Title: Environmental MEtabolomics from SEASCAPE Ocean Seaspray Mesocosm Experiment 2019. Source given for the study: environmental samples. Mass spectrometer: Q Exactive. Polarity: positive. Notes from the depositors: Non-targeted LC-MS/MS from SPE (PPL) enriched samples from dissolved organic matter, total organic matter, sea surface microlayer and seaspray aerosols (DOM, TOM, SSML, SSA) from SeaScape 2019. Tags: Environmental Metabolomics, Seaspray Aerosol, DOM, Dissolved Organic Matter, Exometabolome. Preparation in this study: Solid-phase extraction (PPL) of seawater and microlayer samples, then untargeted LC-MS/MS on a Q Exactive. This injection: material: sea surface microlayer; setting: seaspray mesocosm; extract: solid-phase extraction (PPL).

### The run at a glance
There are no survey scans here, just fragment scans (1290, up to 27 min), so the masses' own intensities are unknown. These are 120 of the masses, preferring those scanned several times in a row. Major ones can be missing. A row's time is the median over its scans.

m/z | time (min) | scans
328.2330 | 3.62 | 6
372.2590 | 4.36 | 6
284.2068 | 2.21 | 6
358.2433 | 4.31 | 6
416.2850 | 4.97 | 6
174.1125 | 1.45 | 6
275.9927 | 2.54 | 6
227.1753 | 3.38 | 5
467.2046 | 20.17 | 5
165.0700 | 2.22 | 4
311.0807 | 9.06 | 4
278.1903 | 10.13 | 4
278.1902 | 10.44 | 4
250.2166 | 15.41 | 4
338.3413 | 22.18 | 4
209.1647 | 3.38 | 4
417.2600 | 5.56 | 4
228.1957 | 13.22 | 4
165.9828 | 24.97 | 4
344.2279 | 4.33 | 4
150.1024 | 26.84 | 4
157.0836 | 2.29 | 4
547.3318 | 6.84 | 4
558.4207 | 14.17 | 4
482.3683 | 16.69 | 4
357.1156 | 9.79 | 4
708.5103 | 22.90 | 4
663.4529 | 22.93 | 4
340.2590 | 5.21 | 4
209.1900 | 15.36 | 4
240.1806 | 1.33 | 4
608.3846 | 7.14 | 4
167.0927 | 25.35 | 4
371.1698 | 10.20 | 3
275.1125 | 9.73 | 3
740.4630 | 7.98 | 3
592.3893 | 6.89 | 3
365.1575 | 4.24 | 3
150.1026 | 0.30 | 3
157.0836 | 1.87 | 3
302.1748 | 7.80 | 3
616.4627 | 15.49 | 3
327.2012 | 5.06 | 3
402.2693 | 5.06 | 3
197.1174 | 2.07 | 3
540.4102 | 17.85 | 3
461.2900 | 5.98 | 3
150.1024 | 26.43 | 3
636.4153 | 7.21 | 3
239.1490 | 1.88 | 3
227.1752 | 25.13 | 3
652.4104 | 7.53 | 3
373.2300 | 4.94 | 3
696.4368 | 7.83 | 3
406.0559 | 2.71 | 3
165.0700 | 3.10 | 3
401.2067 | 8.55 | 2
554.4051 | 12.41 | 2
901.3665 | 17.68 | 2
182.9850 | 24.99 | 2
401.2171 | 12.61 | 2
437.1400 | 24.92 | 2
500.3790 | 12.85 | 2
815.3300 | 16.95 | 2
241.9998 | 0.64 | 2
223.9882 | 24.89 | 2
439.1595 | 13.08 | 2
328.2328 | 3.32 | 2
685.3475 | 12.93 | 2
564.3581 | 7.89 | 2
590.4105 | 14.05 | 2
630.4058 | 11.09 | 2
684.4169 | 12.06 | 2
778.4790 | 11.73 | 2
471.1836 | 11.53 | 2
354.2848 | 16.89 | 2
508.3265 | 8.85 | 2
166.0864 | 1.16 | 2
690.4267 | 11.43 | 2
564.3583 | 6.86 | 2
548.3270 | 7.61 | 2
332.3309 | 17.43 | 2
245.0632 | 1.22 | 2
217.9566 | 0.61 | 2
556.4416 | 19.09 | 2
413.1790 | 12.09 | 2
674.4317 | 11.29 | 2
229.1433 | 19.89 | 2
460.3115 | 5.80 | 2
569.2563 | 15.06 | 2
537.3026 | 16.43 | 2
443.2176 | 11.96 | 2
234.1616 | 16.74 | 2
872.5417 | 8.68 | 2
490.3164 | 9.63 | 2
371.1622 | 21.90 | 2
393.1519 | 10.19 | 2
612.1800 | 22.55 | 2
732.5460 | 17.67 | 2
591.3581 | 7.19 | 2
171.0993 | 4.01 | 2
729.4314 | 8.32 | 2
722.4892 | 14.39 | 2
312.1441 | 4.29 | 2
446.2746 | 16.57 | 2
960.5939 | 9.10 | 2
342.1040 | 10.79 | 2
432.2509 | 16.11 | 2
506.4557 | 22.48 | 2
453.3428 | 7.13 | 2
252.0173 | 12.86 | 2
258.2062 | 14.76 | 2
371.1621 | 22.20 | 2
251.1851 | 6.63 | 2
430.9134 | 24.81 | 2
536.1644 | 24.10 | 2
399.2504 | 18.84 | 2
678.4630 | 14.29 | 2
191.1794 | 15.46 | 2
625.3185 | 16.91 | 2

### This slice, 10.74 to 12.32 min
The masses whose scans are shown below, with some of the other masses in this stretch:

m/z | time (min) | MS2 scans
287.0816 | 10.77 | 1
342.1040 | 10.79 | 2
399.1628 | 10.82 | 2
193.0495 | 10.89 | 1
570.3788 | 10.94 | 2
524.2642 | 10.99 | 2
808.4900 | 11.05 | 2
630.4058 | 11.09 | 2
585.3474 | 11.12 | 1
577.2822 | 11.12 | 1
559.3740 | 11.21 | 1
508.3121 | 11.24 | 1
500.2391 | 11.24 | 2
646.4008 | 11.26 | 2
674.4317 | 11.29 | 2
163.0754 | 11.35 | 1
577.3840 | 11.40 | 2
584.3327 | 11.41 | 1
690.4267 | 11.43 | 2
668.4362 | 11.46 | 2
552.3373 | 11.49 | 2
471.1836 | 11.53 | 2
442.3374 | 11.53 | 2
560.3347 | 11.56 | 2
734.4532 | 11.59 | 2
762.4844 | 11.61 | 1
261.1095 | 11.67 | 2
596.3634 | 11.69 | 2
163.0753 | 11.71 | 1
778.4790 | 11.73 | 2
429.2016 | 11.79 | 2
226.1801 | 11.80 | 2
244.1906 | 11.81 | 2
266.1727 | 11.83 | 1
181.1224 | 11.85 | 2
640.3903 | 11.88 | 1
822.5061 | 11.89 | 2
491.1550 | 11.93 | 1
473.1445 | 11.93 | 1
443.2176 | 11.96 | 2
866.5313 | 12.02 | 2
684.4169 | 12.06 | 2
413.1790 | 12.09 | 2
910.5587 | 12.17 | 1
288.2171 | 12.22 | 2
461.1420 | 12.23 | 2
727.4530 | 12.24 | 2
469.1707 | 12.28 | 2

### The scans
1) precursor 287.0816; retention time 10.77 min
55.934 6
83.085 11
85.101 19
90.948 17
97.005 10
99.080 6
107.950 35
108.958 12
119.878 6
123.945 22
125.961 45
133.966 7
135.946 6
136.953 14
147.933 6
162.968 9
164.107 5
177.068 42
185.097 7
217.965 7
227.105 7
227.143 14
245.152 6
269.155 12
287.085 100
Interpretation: Fragments with one fitting formula: 85.101 C6H13+, 83.085 C6H11+. No formula scored well. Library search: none.

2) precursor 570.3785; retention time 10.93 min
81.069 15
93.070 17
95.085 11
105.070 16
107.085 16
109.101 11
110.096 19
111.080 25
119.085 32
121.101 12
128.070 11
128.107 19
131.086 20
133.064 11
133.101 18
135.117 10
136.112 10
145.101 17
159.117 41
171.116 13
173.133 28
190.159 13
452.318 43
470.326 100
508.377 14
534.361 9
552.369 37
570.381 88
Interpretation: Fragments with one fitting formula: 173.133 C13H17+, 171.116 C13H15+, 159.117 C12H15+, 145.101 C11H13+, 136.112 C9H14N+, 133.101 C10H13+, 131.086 C10H11+, 128.107 C7H14NO+, 128.070 C6H10NO2+, 121.101 C9H13+, 119.085 C9H11+, 111.080 C7H11O+, 110.096 C7H12N+, 109.101 C8H13+, 107.085 C8H11+, 105.070 C8H9+, 95.085 C7H11+, 93.070 C7H9+, 81.069 C6H9+. No formula scored well. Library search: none.

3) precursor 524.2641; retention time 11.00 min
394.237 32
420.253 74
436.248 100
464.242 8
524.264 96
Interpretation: Tentative composition C30H38NO7+.
Peaks: 524.264 C30H38NO7+ precursor; 464.242 C28H34NO5+ loss of C2H4O2; 436.248 C27H34NO4+ loss of C3H4O3; 420.253 C27H34NO3+; 394.237 C25H32NO3+

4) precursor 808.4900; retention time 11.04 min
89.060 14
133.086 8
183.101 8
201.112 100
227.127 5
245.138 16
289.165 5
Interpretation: Ion C36H74NO18+, likely [M+NH4]+ of C36H70O18; structure open.
Peaks: 289.165 C14H25O6+; 245.138 C12H21O5+; 227.127 C12H19O4+; 201.112 C10H17O4+; 183.101 C10H15O3+; 133.086 C6H13O3+; 89.060 C4H9O2+
Ranked candidates for C36H70O18 [M+NH4]+: O=C(O)CCCCCCC(=O)OCCOCCOCCOCCOCCOCCOCCOCCOCCOCCOCCOCCOCCOCCO (in silico) (15%); O=C(CCCCCCC(=O)OCCOCCOCCOCCOCCOCCOCCO)OCCOCCOCCOCCOCCOCCOCCO (in silico) (5%); something else (80%)

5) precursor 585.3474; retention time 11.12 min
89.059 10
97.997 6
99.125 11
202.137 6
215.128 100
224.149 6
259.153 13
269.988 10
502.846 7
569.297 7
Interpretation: Tentative composition C27H53O13+. This ion alone may not settle the call.
Peaks: 259.153 C13H23O5+; 215.128 C11H19O4+; 89.059 C4H9O2+

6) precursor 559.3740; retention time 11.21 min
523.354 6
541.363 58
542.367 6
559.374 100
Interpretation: Tentative composition C32H51N2O6+.
Peaks: 559.374 C32H51N2O6+ precursor; 541.363 C32H49N2O5+ loss of H2O
Ranked candidates for C32H50N2O6 [M+H]+: CC1CC(C)CC(C)C(O)C(C#N)=CC=CCC(C2CCCC2C(=O)N2CCOCC2)OC(=O)CC(O)C(C)C1 (12%); CC1(C)CC(C(CC(=O)O)NC(=O)CON=C2C=C3CCC4C(CCC5(C)C4CCC5(C)O)C3(C)CC2)CCO1 (4%); something else (84%)

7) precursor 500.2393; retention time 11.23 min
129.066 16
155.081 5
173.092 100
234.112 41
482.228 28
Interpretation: Tentative composition C26H34N3O7+. Class: Benzene and substituted derivatives.
Peaks: 482.228 C26H32N3O6+ loss of H2O; 234.112 C13H16NO3+; 173.092 C7H13N2O3+; 155.081 C7H11N2O2+; 129.066 C5H9N2O2+

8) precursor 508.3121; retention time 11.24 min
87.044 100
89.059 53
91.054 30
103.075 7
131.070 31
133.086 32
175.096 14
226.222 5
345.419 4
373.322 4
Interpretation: Tentative composition C24H46NO10+.
Peaks: 175.096 C8H15O4+; 133.086 C6H13O3+; 131.070 C6H11O3+; 103.075 C5H11O2+; 91.054 C7H7+; 89.059 C4H9O2+; 87.044 C4H7O2+
Ranked candidates for C24H42O10 [M+NH4]+: OCCOCCOCCOCCOCCOCCOCCOCCOCCOc1ccccc1 (15%); something else (85%)

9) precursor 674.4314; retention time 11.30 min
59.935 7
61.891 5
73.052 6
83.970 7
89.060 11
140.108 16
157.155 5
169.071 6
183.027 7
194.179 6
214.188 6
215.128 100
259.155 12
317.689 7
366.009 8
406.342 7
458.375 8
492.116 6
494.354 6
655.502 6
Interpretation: Ion C31H64NO14+, likely [M+NH4]+ of C31H60O14; structure open. This scan alone may not settle the call.
Peaks: 259.155 C13H23O5+; 215.128 C11H19O4+; 169.071 C5H13O6+; 89.060 C4H9O2+

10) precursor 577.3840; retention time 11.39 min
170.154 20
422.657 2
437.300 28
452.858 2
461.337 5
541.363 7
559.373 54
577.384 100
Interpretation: Tentative composition C32H53N2O7+.
Peaks: 577.384 C32H53N2O7+ precursor; 559.373 C32H51N2O6+ loss of H2O; 541.363 C32H49N2O5+ loss of 2 H2O; 461.337 C27H45N2O4+; 437.300 C24H41N2O5+; 170.154 C10H20NO+

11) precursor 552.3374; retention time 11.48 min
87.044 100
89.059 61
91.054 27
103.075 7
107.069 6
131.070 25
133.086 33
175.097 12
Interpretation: Ion C26H50NO11+, likely [M+NH4]+ of C26H46O11; structure open.
Peaks: 175.097 C8H15O4+; 133.086 C6H13O3+; 131.070 C6H11O3+; 107.069 C4H11O3+; 103.075 C5H11O2+; 91.054 C7H7+; 89.059 C4H9O2+; 87.044 C4H7O2+
Ranked candidates for C26H46O11 [M+NH4]+: OCCOCCOCCOCCOCCOCCOCCOCCOCCOCCOc1ccccc1 (16%); OCCOCCOCCOCCOCCOCCOCCOCCOCCOCC(O)c1ccccc1 (5%); OCCOCCOCCOCCOCCOCCOCCOCCOCCOCOCc1ccccc1 (in silico) (4%); something else (75%)

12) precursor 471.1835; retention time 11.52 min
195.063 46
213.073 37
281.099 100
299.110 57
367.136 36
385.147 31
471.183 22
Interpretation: Likely CC(O)CC(=O)OC(C)CC(=O)OC(C)CC(=O)OC(C)CC(=O)OC(C)CC(=O)O (C20H32O11, [M+Na]+). Class: Carboxylic acids and derivatives.
Peaks: 471.183 C20H32NaO11+ precursor; 385.147 C16H26NaO9+ loss of C4H6O2; 367.136 C16H24NaO8+; 299.110 C12H20NaO7+; 281.099 C12H18NaO6+; 213.073 C8H14NaO5+; 195.063 C8H12NaO4+
Ranked candidates for C20H32O11 [M+Na]+: CC(O)CC(=O)OC(C)CC(=O)OC(C)CC(=O)OC(C)CC(=O)OC(C)CC(=O)O (78%); something else (22%)

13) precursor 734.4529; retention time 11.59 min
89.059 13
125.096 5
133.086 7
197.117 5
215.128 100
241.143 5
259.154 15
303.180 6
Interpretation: Ion C33H68NO16+, likely [M+NH4]+ of C33H64O16; structure open.
Peaks: 303.180 C15H27O6+; 259.154 C13H23O5+; 241.143 C13H21O4+; 215.128 C11H19O4+; 197.117 C11H17O3+; 133.086 C6H13O3+; 125.096 C8H13O+; 89.059 C4H9O2+

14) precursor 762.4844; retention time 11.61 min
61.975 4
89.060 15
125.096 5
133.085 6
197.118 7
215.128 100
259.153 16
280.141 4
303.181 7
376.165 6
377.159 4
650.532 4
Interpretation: Ion C35H72NO16+, likely [M+NH4]+ of C35H68O16; structure open.
Peaks: 377.159 C20H25O7+; 259.153 C13H23O5+; 215.128 C11H19O4+; 197.118 C11H17O3+; 133.085 C6H13O3+; 125.096 C8H13O+; 89.060 C4H9O2+

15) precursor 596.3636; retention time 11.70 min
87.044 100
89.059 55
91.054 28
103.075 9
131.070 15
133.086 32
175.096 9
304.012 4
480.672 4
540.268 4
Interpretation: Tentative composition C28H54NO12+.
Peaks: 175.096 C8H15O4+; 133.086 C6H13O3+; 131.070 C6H11O3+; 103.075 C5H11O2+; 91.054 C7H7+; 89.059 C4H9O2+; 87.044 C4H7O2+

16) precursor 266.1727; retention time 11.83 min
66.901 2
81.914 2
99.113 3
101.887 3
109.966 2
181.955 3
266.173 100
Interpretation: Composition C13H25NNaO3+; not identified further. This ion alone may not settle the call.

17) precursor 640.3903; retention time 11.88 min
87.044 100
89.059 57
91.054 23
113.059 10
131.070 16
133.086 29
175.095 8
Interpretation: Formula candidates: C30H58NO13+, score 0.75. The first would be C30H54O13 as [M+NH4]+. If C30H58NO13+: fragment formulas: 175.095 C8H15O4+, 133.086 C6H13O3+, 131.070 C6H11O3+, 113.059 C6H9O2+, 91.054 C7H7+, 89.059 C4H9O2+, 87.044 C4H7O2+. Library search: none.

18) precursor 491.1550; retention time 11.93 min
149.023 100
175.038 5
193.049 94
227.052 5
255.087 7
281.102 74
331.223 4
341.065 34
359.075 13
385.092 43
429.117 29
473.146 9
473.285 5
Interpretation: Tentatively O=C(OCCO)c1ccc(C(=O)OCCOC(=O)c2ccc(C(=O)OCCOCCO)cc2)cc1 or a related isomer (C24H26O11, [M+H]+). Class: Carboxylic acids and derivatives.
Peaks: 429.117 C22H21O9+ loss of C2H6O2; 385.092 C20H17O8+; 359.075 C18H15O8+; 341.065 C18H13O7+; 281.102 C14H17O6+; 193.049 C10H9O4+; 175.038 C10H7O3+; 149.023 C8H5O3+
Ranked candidates for C24H26O11 [M+H]+: O=C(OCCO)c1ccc(C(=O)OCCOC(=O)c2ccc(C(=O)OCCOCCO)cc2)cc1 (24%); something else (76%)

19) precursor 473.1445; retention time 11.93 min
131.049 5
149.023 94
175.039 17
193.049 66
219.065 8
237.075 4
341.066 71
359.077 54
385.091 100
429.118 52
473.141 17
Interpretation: Elutes with scan 18, and together they fit one molecule, C24H26O11, as [M+H]+ there and [M+H-H2O]+ here. Going by this scan only: Tentatively O=C1OCCOCCOC(=O)c2cccc(c2)C(=O)OCCOCCOC(=O)c2cccc1c2 or a related isomer (C24H24O10, [M+H]+). Class: Carboxylic acids and derivatives.
Peaks: 473.141 C24H25O10+ precursor; 429.118 C22H21O9+ loss of C2H4O; 385.091 C20H17O8+ loss of C4H8O2; 341.066 C18H13O7+; 237.075 C12H13O5+; 219.065 C12H11O4+; 193.049 C10H9O4+; 175.039 C10H7O3+; 149.023 C8H5O3+; 131.049 C9H7O+

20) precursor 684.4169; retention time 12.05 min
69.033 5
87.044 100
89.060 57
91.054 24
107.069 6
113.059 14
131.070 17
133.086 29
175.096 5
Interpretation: Fragments with one fitting formula: 133.086 C6H13O3+, 131.070 C6H11O3+, 113.059 C6H9O2+, 91.054 C7H7+, 89.060 C4H9O2+, 87.044 C4H7O2+. Often a marker: 133.086 (polyethylene glycol unit), 91.054 (benzyl or tropylium), 89.060 (polyethylene glycol unit); isomers are possible. No formula scored well. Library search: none.

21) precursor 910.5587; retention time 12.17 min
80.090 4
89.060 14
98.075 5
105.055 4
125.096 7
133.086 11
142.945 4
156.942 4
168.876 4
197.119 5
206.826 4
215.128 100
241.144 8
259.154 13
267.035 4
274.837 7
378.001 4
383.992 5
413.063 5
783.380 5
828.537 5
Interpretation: Ion C41H84NO20+, likely [M+NH4]+ of C41H80O20; structure open.
Peaks: 259.154 C13H23O5+; 241.144 C13H21O4+; 215.128 C11H19O4+; 133.086 C6H13O3+; 125.096 C8H13O+; 105.055 C4H9O3+; 89.060 C4H9O2+
Ranked candidates for C41H80O20 [M+NH4]+: O=C(O)CCCCCCCC(=O)OCCOCCOCCOCCOCCOCCOCCOCCOCCOCCOCCOCCOCCOCCOCCOCCO (in silico) (20%); something else (80%)

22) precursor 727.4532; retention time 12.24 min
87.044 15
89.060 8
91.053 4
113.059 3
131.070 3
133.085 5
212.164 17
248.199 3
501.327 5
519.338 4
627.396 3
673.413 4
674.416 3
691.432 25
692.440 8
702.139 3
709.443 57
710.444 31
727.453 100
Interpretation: Ion C41H63N2O9+, likely [M+H]+ of C41H62N2O9; structure open.
Peaks: 727.453 C41H63N2O9+ precursor; 709.443 C41H61N2O8+ loss of H2O; 692.440 C41H60N2O7+•; 691.432 C41H59N2O7+ loss of 2 H2O; 212.164 C12H22NO2+; 131.070 C6H11O3+; 113.059 C6H9O2+; 91.053 C7H7+; 87.044 C4H7O2+

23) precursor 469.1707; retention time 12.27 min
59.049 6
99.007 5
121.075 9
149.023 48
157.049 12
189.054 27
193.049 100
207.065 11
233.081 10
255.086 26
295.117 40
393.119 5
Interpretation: Ion C22H29O11+, likely [M+H]+ of C22H28O11; structure open.
Peaks: 295.117 C15H19O6+; 255.086 C12H15O6+; 233.081 C13H13O4+; 207.065 C11H11O4+; 193.049 C10H9O4+; 189.054 C11H9O3+; 157.049 C7H9O4+; 149.023 C8H5O3+; 99.007 C4H3O3+; 59.049 C3H7O+

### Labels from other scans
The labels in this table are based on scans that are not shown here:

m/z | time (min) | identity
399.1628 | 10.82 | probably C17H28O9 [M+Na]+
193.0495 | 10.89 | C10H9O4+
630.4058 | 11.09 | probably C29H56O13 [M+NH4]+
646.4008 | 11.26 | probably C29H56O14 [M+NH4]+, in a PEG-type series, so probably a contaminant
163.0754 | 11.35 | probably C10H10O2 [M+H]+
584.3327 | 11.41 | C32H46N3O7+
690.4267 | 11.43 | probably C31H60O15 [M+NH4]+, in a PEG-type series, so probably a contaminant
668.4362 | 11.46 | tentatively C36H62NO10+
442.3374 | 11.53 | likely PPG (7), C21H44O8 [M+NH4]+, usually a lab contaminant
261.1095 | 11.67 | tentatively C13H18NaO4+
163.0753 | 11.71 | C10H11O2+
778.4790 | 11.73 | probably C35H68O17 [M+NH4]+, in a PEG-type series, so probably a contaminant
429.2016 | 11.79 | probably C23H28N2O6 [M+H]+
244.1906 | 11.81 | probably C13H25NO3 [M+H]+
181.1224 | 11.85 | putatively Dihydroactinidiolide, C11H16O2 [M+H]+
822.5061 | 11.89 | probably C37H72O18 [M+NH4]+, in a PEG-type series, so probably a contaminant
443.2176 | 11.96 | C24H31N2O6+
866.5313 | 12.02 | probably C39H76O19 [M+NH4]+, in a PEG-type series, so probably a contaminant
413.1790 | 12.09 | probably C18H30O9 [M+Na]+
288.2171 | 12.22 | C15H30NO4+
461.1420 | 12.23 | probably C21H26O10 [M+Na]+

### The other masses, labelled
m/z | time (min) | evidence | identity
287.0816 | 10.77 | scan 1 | unknown
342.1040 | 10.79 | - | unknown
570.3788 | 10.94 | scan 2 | unknown
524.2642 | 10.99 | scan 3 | tentatively C30H38NO7+
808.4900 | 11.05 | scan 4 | probably C36H70O18 [M+NH4]+
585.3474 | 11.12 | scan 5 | tentatively C27H53O13+
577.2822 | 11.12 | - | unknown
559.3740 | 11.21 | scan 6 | tentatively C32H51N2O6+
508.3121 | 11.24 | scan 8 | tentatively C24H46NO10+, in a PEG-type series, so probably a contaminant
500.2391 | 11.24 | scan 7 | tentatively C26H34N3O7+
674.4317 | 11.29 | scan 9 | probably C31H60O14 [M+NH4]+
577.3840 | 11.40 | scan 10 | tentatively C32H53N2O7+
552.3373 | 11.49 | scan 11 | probably C26H46O11 [M+NH4]+, in a PEG-type series, so probably a contaminant
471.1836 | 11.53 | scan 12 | likely CC(O)CC(=O)OC(C)CC(=O)OC(C)CC(=O)OC(C)CC(=O)OC(C)CC(=O)O, C20H32O11 [M+Na]+
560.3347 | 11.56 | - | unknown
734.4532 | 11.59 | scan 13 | probably C33H64O16 [M+NH4]+, in a PEG-type series, so probably a contaminant
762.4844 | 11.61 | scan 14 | probably C35H68O16 [M+NH4]+
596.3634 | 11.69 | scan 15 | tentatively C28H54NO12+, in a PEG-type series, so probably a contaminant
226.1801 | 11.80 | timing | probably [M+H-H2O]+ of the molecule that gives 244.1906 (C13H25NO3)
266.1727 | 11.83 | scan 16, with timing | probably [M+Na]+ of the molecule that gives 244.1906 (C13H25NO3)
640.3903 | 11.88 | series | likely a PEG-type polymer or detergent, in a series with steps of C2H4O
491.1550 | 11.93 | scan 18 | tentatively O=C(OCCO)c1ccc(C(=O)OCCOC(=O)c2ccc(C(=O)OCCOCCO)cc2)cc1 or an isomer, C24H26O11 [M+H]+, usually a lab contaminant
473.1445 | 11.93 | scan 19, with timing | tentatively O=C1OCCOCCOC(=O)c2cccc(c2)C(=O)OCCOCCOC(=O)c2cccc1c2 or an isomer, C24H24O10 [M+H]+, usually a lab contaminant, though it may just be [M+H-H2O]+ of the molecule that gives 491.1550 (C24H26O11), usually a lab contaminant
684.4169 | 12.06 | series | likely a PEG-type polymer or detergent, in a series with steps of C2H4O
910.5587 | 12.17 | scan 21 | probably C41H80O20 [M+NH4]+, in a PEG-type series, so probably a contaminant
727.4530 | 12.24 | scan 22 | probably C41H62N2O9 [M+H]+
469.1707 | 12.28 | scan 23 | probably C22H28O11 [M+H]+

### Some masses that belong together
- At 11.81 min, 3 masses probably come from one molecule, C13H25NO3: 244.1906 [M+H]+, 266.1727 [M+Na]+ and 226.1801 [M+H-H2O]+.